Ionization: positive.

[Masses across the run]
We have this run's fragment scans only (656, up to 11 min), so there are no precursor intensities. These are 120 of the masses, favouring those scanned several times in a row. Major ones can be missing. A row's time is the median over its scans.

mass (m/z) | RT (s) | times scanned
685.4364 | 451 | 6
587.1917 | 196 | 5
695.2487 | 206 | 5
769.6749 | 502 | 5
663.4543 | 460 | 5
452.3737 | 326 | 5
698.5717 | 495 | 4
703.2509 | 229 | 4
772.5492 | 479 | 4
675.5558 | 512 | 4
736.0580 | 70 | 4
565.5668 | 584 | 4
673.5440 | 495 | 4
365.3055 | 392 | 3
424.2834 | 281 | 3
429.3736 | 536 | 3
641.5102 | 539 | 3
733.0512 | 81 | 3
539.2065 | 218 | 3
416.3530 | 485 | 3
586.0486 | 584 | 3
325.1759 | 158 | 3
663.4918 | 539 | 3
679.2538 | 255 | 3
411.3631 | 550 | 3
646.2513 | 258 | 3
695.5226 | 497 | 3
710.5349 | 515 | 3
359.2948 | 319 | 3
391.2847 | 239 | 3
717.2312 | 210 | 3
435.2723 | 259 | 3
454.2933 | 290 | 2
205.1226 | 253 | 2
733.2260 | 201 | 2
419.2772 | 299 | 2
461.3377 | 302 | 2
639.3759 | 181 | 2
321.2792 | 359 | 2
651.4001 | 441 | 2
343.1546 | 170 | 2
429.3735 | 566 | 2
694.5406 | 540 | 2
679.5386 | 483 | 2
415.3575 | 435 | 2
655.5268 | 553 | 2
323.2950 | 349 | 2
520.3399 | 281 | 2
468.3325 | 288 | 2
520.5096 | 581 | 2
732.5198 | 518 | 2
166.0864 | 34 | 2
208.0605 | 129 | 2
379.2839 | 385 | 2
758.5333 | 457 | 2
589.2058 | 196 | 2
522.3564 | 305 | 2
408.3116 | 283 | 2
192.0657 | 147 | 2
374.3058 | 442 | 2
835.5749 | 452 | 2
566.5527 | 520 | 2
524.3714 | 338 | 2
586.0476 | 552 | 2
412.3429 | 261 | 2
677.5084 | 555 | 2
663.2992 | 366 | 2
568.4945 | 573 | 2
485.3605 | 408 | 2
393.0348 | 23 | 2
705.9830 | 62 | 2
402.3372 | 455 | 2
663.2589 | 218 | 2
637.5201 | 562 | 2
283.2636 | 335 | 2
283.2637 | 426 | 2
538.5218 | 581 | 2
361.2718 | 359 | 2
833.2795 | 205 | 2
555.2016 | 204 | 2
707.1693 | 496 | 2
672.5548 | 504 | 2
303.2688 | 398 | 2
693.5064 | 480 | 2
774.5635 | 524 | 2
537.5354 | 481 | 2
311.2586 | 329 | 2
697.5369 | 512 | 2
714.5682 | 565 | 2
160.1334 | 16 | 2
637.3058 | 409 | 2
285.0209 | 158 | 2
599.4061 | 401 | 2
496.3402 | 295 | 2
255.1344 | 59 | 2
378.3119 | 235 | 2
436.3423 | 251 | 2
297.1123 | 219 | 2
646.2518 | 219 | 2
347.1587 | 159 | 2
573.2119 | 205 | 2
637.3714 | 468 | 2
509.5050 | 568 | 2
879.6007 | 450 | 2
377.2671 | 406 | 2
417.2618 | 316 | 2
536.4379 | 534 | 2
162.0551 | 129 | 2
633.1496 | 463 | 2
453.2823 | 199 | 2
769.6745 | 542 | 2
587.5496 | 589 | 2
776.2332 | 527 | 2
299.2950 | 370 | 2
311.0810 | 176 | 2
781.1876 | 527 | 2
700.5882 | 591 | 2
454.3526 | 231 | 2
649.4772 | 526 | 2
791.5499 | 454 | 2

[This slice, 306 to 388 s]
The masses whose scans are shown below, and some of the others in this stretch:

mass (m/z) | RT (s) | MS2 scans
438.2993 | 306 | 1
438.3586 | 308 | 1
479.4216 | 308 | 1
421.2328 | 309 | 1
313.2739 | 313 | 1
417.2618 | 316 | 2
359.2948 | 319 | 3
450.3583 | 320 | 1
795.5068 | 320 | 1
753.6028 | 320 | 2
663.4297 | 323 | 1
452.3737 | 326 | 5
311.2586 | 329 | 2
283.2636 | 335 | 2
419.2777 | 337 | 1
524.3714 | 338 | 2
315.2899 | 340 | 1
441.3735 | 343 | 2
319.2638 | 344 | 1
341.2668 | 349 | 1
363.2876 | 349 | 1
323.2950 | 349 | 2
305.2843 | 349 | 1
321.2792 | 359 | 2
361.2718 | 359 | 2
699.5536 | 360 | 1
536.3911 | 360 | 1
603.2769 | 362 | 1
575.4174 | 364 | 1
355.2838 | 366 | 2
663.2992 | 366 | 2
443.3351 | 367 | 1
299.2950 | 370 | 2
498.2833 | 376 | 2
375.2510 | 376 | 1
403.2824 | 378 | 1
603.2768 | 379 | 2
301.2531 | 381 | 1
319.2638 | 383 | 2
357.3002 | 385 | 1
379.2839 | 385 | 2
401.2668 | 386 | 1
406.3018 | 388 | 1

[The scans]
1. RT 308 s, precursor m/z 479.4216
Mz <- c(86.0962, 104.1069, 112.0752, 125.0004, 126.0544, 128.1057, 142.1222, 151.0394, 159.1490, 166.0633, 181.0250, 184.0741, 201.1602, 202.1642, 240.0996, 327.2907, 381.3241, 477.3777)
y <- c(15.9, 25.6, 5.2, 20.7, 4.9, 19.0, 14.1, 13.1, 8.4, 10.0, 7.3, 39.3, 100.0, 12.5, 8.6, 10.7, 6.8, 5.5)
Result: Small ions: 159.1490 C8H19N2O+, 104.1069 C5H14NO+, 86.0962 C5H12N+. Possible markers: 104.1069 (choline).

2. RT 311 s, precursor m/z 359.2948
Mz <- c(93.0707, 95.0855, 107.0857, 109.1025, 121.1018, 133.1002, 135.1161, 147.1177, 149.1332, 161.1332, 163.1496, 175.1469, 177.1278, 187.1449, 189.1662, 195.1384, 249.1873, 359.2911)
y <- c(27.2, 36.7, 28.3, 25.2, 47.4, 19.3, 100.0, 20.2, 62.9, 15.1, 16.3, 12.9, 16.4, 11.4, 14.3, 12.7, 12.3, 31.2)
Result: [M+H-H2O]+ of C24H40O3; best candidate, uncertain: Lithocholic acid, CC(CCC(=O)O)C1CCC2C3CCC4CC(O)CCC4(C)C3CCC12C.
Peak formulas, by exact mass: 93.0707 = C7H9+ | 95.0855 = C7H11+ | 107.0857 = C8H11+ | 121.1018 = C9H13+ | 135.1161 = C10H15+ | 147.1177 = C11H15+ | 149.1332 = C11H17+ | 161.1332 = C12H17+ loss of C12H22O2 | 177.1278 = C12H17O+ loss of C12H22O | 195.1384 = C12H19O2+ loss of C12H20 | 359.2911 = precursor
Possible structures for C24H40O3 [M+H-H2O]+ (probability): Lithocholic acid, CC(CCC(=O)O)C1CCC2C3CCC4CC(O)CCC4(C)C3CCC12C, p=59% | CC(CCC(=O)O)C1CCC2C3CCC4CCCC(O)C4(C)C3CCC12C, p=4% | 7alpha-Hydroxy-5beta-cholan-24-oic Acid, CC(CCC(=O)O)C1CCC2C3C(O)CC4CCCCC4(C)C3CCC12C, p=3% | other, p=34%

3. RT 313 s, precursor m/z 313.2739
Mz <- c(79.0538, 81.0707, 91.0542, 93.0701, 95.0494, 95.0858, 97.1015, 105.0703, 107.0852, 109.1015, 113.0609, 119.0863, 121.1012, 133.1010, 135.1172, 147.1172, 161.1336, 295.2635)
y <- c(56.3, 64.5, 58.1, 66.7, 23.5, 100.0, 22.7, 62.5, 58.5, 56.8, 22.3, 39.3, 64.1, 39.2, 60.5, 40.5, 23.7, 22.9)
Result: Likely formula C19H36O3 ([M+H]+, ion C19H37O3+).
Peak formulas, by exact mass: 79.0538 = C6H7+ | 81.0707 = C6H9+ | 91.0542 = C7H7+ | 93.0701 = C7H9+ | 95.0494 = C6H7O+ | 95.0858 = C7H11+ | 97.1015 = C7H13+ | 105.0703 = C8H9+ | 107.0852 = C8H11+ | 109.1015 = C8H13+ | 119.0863 = C9H11+ | 121.1012 = C9H13+ | 133.1010 = C10H13+ | 135.1172 = C10H15+ | 147.1172 = C11H15+ | 161.1336 = C12H17+ | 295.2635 = C19H35O2+ loss of H2O

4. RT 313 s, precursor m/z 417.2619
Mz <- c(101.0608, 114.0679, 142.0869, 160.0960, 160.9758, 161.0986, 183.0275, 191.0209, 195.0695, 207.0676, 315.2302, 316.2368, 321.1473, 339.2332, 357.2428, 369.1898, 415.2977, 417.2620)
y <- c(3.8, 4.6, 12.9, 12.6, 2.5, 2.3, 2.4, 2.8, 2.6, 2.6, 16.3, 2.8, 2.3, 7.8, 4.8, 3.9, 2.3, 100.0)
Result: Ion formula C23H38NaO5+; adduct and structure open. A better scan would help confirm this.

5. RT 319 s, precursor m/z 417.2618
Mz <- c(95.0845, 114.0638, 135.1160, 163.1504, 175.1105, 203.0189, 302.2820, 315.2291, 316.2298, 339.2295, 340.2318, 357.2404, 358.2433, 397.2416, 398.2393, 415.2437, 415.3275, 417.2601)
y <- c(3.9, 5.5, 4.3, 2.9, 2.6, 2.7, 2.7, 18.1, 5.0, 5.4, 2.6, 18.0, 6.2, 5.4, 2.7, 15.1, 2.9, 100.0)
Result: Ion formula C23H38NaO5+; adduct and structure open. A better scan would help confirm this.

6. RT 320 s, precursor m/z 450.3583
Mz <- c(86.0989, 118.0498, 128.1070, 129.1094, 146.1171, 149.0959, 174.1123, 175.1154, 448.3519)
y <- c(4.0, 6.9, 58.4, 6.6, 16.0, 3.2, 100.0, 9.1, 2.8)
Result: Tentative composition C27H48NO4+.
Peak formulas, by exact mass: 118.0498 = C4H8NO3+ | 128.1070 = C7H14NO+ | 146.1171 = C7H16NO2+ | 174.1123 = C8H16NO3+

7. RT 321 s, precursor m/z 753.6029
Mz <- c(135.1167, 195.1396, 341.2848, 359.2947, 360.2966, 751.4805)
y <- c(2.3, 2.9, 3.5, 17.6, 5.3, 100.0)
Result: Appears at about the same time as scan 2, and the two masses fit one molecule, C24H40O3, as [M+H-H2O]+ there and [2M+H]+ here. That would make the ion C48H81O6+.

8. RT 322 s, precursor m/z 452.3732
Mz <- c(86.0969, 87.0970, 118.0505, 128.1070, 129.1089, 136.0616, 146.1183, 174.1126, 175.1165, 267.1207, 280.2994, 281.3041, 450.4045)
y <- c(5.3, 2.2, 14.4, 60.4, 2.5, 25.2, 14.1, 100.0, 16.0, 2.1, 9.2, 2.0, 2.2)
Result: Ranked ion formulas (unconfirmed): C27H50NO4+, score 0.86. Under C27H50NO4+: peaks explained: 280.2994 C19H38N+, 174.1126 C8H16NO3+, 146.1183 C7H16NO2+, 136.0616 C4H10NO4+, 128.1070 C7H14NO+, 118.0505 C4H8NO3+, 86.0969 C5H12N+.

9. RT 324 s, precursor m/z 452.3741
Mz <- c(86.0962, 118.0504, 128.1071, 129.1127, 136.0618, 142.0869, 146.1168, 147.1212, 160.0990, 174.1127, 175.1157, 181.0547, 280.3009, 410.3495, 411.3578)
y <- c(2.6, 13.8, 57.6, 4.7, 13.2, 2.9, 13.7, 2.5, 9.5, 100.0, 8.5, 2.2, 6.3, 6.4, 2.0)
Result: Ranked ion formulas (unconfirmed): C27H50NO4+, score 0.87. Under C27H50NO4+: assigned ions: 280.3009 C19H38N+, 174.1127 C8H16NO3+, 146.1168 C7H16NO2+, 128.1071 C7H14NO+, 118.0504 C4H8NO3+.

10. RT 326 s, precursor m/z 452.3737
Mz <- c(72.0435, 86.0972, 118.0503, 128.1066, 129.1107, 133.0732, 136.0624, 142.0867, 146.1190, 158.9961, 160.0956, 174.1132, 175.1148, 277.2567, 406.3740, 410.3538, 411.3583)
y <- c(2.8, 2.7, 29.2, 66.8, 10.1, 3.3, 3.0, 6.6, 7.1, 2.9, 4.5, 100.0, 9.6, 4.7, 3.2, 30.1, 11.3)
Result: Small ions: 174.1132 C8H16NO3+, 142.0867 C7H12NO2+, 118.0503 C4H8NO3+.

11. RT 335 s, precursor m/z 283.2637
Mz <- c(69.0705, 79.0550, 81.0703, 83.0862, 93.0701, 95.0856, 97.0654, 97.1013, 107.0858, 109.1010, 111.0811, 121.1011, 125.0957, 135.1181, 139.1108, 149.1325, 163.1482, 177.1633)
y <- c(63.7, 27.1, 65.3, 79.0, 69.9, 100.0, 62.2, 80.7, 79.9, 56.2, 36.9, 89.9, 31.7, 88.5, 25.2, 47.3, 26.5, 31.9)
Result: Likely formula C18H34O2 ([M+H]+, ion C18H35O2+).
Peak formulas, by exact mass: 69.0705 = C5H9+ | 79.0550 = C6H7+ | 81.0703 = C6H9+ | 83.0862 = C6H11+ | 93.0701 = C7H9+ | 95.0856 = C7H11+ loss of C11H24O2 | 97.0654 = C6H9O+ loss of C12H26O | 97.1013 = C7H13+ loss of C11H22O2 | 107.0858 = C8H11+ | 109.1010 = C8H13+ loss of C10H22O2 | 111.0811 = C7H11O+ loss of C11H24O | 121.1011 = C9H13+ | 125.0957 = C8H13O+ loss of C10H22O | 149.1325 = C11H17+

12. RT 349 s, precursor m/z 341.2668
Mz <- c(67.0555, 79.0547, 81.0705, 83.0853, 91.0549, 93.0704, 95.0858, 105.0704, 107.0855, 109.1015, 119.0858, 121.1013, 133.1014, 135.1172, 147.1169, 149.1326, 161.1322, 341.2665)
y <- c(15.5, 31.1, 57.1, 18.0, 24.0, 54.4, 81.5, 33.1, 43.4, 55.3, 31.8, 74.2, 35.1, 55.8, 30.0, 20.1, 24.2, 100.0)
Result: Small ions: 149.1326 C11H17+, 135.1172 C10H15+, 133.1014 C10H13+, 121.1013 C9H13+, 119.0858 C9H11+, 109.1015 C8H13+, 107.0855 C8H11+, 105.0704 C8H9+, 95.0858 C7H11+, 93.0704 C7H9+, 83.0853 C6H11+, 81.0705 C6H9+, 79.0547 C6H7+. Ranked ion formulas (unconfirmed): C18H38NaO4+, score 0.09. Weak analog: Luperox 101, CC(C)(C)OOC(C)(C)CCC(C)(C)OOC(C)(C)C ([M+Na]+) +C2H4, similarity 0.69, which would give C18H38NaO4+.

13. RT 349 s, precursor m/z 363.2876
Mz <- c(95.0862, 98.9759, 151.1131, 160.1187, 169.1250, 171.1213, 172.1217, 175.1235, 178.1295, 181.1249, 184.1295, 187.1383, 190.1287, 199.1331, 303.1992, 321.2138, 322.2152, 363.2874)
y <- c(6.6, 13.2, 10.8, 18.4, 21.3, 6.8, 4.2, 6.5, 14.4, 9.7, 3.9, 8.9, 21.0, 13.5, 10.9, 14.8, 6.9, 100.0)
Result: Ion formula C21H40NaO3+; adduct and structure open. This ion alone may not settle the call.

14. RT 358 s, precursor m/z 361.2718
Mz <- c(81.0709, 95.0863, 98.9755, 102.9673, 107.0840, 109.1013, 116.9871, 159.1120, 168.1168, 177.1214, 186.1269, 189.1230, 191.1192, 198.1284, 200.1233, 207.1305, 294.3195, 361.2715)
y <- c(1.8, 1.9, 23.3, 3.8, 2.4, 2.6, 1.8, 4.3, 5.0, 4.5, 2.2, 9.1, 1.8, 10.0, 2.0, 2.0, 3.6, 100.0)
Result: Small ions: 109.1013 C8H13+.

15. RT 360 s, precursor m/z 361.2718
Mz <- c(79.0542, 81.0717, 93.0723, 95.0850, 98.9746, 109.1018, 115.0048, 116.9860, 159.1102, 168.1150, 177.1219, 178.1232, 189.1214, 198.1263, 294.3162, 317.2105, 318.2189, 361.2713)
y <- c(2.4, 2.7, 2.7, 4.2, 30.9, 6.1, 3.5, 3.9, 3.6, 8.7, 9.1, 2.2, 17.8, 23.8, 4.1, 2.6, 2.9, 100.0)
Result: Tentative composition C21H38NaO3+. This ion alone may not settle the call.

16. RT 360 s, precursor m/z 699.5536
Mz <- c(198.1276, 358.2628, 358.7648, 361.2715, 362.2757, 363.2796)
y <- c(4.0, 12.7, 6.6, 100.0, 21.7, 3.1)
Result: Tentative composition C42H76NaO6+.
Peak formulas, by exact mass: 361.2715 = C21H38NaO3+

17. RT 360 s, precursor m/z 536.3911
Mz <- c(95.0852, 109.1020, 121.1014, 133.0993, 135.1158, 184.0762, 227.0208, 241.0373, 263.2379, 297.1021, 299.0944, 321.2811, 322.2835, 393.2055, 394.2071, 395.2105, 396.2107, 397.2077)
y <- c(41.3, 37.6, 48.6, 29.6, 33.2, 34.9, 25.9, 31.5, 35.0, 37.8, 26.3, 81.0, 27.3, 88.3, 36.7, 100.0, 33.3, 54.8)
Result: Small ions: 121.1014 C9H13+, 95.0852 C7H11+.

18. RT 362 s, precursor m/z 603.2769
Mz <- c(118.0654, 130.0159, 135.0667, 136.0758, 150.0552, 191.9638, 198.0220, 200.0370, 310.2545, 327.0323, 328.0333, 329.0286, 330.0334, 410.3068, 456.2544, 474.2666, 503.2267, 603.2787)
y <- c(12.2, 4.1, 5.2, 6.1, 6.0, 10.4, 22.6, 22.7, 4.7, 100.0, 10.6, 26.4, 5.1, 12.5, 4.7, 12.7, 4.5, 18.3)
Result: Small ions: 136.0758 C8H10NO+, 135.0667 C6H7N4+, 118.0654 C8H8N+.

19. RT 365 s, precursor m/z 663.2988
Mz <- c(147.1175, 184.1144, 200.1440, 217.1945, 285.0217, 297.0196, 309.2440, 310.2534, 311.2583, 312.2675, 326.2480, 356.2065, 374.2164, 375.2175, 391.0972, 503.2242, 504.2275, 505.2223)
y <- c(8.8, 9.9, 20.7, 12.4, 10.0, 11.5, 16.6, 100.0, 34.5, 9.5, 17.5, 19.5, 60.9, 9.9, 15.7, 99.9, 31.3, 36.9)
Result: Small ions: 147.1175 C11H15+.

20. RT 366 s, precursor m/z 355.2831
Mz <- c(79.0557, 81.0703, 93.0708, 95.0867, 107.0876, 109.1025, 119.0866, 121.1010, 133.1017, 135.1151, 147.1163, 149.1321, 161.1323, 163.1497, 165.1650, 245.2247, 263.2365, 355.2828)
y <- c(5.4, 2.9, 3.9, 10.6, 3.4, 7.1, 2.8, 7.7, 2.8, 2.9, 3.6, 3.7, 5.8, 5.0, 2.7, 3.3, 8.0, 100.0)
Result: Tentative composition C21H39O4+. A better scan would help confirm this.

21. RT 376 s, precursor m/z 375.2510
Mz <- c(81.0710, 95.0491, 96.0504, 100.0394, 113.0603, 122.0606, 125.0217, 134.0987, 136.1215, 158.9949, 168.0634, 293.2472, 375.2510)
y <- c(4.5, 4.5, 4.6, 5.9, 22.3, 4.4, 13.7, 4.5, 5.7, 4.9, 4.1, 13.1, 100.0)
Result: Small ions: 122.0606 C7H8NO+, 113.0603 C6H9O2+, 100.0394 C4H6NO2+, 95.0491 C6H7O+.

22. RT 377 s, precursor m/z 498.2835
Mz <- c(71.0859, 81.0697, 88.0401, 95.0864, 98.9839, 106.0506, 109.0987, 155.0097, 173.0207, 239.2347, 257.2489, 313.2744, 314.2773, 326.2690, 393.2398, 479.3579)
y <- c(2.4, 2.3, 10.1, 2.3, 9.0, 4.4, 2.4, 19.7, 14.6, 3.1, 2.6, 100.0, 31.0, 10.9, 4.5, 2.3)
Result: Likely the lipid LPS 16:0 (C22H44NO9P, [M+H]+).
Peak formulas, by exact mass: 88.0401 = C3H6NO2+ | 98.9839 = H4O4P+ | 106.0506 = C3H8NO3+ | 155.0097 = C3H8O5P+ | 173.0207 = C3H10O6P+ | 313.2744 = C19H37O3+ loss of C3H8NO6P | 326.2690 = C19H36NO3+ loss of C3H9O6P | 393.2398 = C19H38O6P+ loss of C3H7NO3

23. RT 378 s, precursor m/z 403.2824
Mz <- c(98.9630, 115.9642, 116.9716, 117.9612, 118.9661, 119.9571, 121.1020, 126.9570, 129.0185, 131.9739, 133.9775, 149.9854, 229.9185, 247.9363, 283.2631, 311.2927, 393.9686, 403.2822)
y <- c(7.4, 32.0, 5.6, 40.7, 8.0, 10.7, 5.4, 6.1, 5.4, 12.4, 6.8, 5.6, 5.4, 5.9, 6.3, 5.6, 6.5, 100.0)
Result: Small ions: 129.0185 C5H5O4+.

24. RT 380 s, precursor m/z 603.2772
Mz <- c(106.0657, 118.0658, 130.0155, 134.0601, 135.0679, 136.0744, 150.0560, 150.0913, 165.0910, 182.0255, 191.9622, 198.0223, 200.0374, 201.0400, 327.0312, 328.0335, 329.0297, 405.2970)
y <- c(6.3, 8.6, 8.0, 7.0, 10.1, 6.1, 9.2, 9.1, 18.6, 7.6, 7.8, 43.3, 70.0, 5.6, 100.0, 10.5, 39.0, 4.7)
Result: Small ions: 150.0913 C9H12NO+, 118.0658 C8H8N+, 106.0657 C7H8N+.

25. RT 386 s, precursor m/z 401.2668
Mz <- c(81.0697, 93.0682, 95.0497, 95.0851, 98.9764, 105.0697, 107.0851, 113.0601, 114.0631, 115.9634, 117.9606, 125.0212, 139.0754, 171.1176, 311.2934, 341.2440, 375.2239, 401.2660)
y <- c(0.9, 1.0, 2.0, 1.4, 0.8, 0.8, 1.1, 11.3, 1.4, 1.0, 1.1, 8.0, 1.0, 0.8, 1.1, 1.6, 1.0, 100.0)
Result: Likely formula C23H38O4 ([M+Na]+, ion C23H38NaO4+).
Peak formulas, by exact mass: 81.0697 = C6H9+ | 95.0497 = C6H7O+ | 95.0851 = C7H11+ | 105.0697 = C8H9+ | 107.0851 = C8H11+ | 113.0601 = C6H9O2+ | 125.0212 = C4H6NaO3+ | 139.0754 = C8H11O2+ | 171.1176 = C13H15+ | 401.2660 = precursor
Possible structures for C23H38O4 [M+Na]+ (probability): Persenone A, CCCCCC=CCC=CCCCCCC=CC(=O)CC(O)COC(C)=O, p=7% | CCC=CC=CC=CCCCCCCCCC1(C)CC(C)(CC(=O)O)OO1, p=6% | other, p=87%

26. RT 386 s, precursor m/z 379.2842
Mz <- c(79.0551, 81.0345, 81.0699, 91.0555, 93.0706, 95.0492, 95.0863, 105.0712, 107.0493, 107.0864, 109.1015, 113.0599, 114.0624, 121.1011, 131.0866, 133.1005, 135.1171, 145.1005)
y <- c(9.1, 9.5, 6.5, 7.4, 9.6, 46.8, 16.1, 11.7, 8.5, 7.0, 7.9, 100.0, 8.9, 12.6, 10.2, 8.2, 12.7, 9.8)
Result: Appears at about the same time as scan 25, and together they fit one molecule, C23H38O4, as [M+Na]+ there and [M+H]+ here. That would make the ion C23H39O4+.
Peak formulas, by exact mass: 79.0551 = C6H7+ | 81.0345 = C5H5O+ | 81.0699 = C6H9+ | 93.0706 = C7H9+ | 95.0492 = C6H7O+ | 95.0863 = C7H11+ | 107.0493 = C7H7O+ | 107.0864 = C8H11+ | 109.1015 = C8H13+ | 113.0599 = C6H9O2+ | 121.1011 = C9H13+ | 131.0866 = C10H11+ | 133.1005 = C10H13+ | 135.1171 = C10H15+ | 145.1005 = C11H13+
Possible structures for C23H38O4 [M+H]+ (probability): Persenone A, CCCCCC=CCC=CCCCCCC=CC(=O)CC(O)COC(C)=O, p=49% | other, p=51%

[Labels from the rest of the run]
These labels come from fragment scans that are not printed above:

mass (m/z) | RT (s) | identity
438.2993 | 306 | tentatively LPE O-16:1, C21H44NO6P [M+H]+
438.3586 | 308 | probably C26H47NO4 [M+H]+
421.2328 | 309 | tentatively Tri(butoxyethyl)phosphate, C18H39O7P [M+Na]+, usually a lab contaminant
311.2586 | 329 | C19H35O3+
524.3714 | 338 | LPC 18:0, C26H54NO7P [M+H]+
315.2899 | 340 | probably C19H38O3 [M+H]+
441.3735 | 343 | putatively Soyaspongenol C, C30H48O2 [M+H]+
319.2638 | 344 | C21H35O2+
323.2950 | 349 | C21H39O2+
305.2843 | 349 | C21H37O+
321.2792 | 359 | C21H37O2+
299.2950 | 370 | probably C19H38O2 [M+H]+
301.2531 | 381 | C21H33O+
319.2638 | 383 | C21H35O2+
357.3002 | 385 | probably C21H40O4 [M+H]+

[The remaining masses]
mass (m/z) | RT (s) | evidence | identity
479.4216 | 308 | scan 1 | unlabelled
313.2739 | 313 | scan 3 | probably C19H36O3 [M+H]+
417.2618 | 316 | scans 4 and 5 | probably C23H38NaO5+
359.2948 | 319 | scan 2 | tentatively Lithocholic acid, C24H40O3 [M+H-H2O]+
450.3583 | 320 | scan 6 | tentatively C27H48NO4+
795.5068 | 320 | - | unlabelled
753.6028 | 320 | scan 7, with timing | probably [2M+H]+ of the molecule that gives 359.2948 (tentatively Lithocholic acid)
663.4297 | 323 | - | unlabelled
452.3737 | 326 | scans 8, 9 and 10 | unlabelled
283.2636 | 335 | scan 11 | probably C18H34O2 [M+H]+
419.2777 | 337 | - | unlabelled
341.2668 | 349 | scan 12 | unlabelled
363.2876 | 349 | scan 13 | probably C21H40NaO3+
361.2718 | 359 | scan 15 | tentatively C21H38NaO3+
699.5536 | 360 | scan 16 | tentatively C42H76NaO6+
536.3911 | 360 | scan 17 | unlabelled
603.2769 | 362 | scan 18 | unlabelled
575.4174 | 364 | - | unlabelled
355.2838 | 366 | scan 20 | tentatively C21H39O4+
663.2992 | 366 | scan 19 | unlabelled
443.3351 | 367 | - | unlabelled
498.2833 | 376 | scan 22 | likely LPS 16:0, C22H44NO9P [M+H]+
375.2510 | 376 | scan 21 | unlabelled
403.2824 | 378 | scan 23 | unlabelled
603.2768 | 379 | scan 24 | unlabelled
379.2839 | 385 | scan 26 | probably C23H38O4 [M+H]+
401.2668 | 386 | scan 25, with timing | probably [M+Na]+ of the molecule that gives 379.2839 (C23H38O4)
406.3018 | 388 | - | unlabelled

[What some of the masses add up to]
- At 319 s, 2 masses probably come from one molecule, tentatively Lithocholic acid (C24H40O3): 359.2948 [M+H-H2O]+ and 753.6028 [2M+H]+.
- At 385 s, 2 masses probably come from one molecule, C23H38O4: 379.2839 [M+H]+ and 401.2668 [M+Na]+.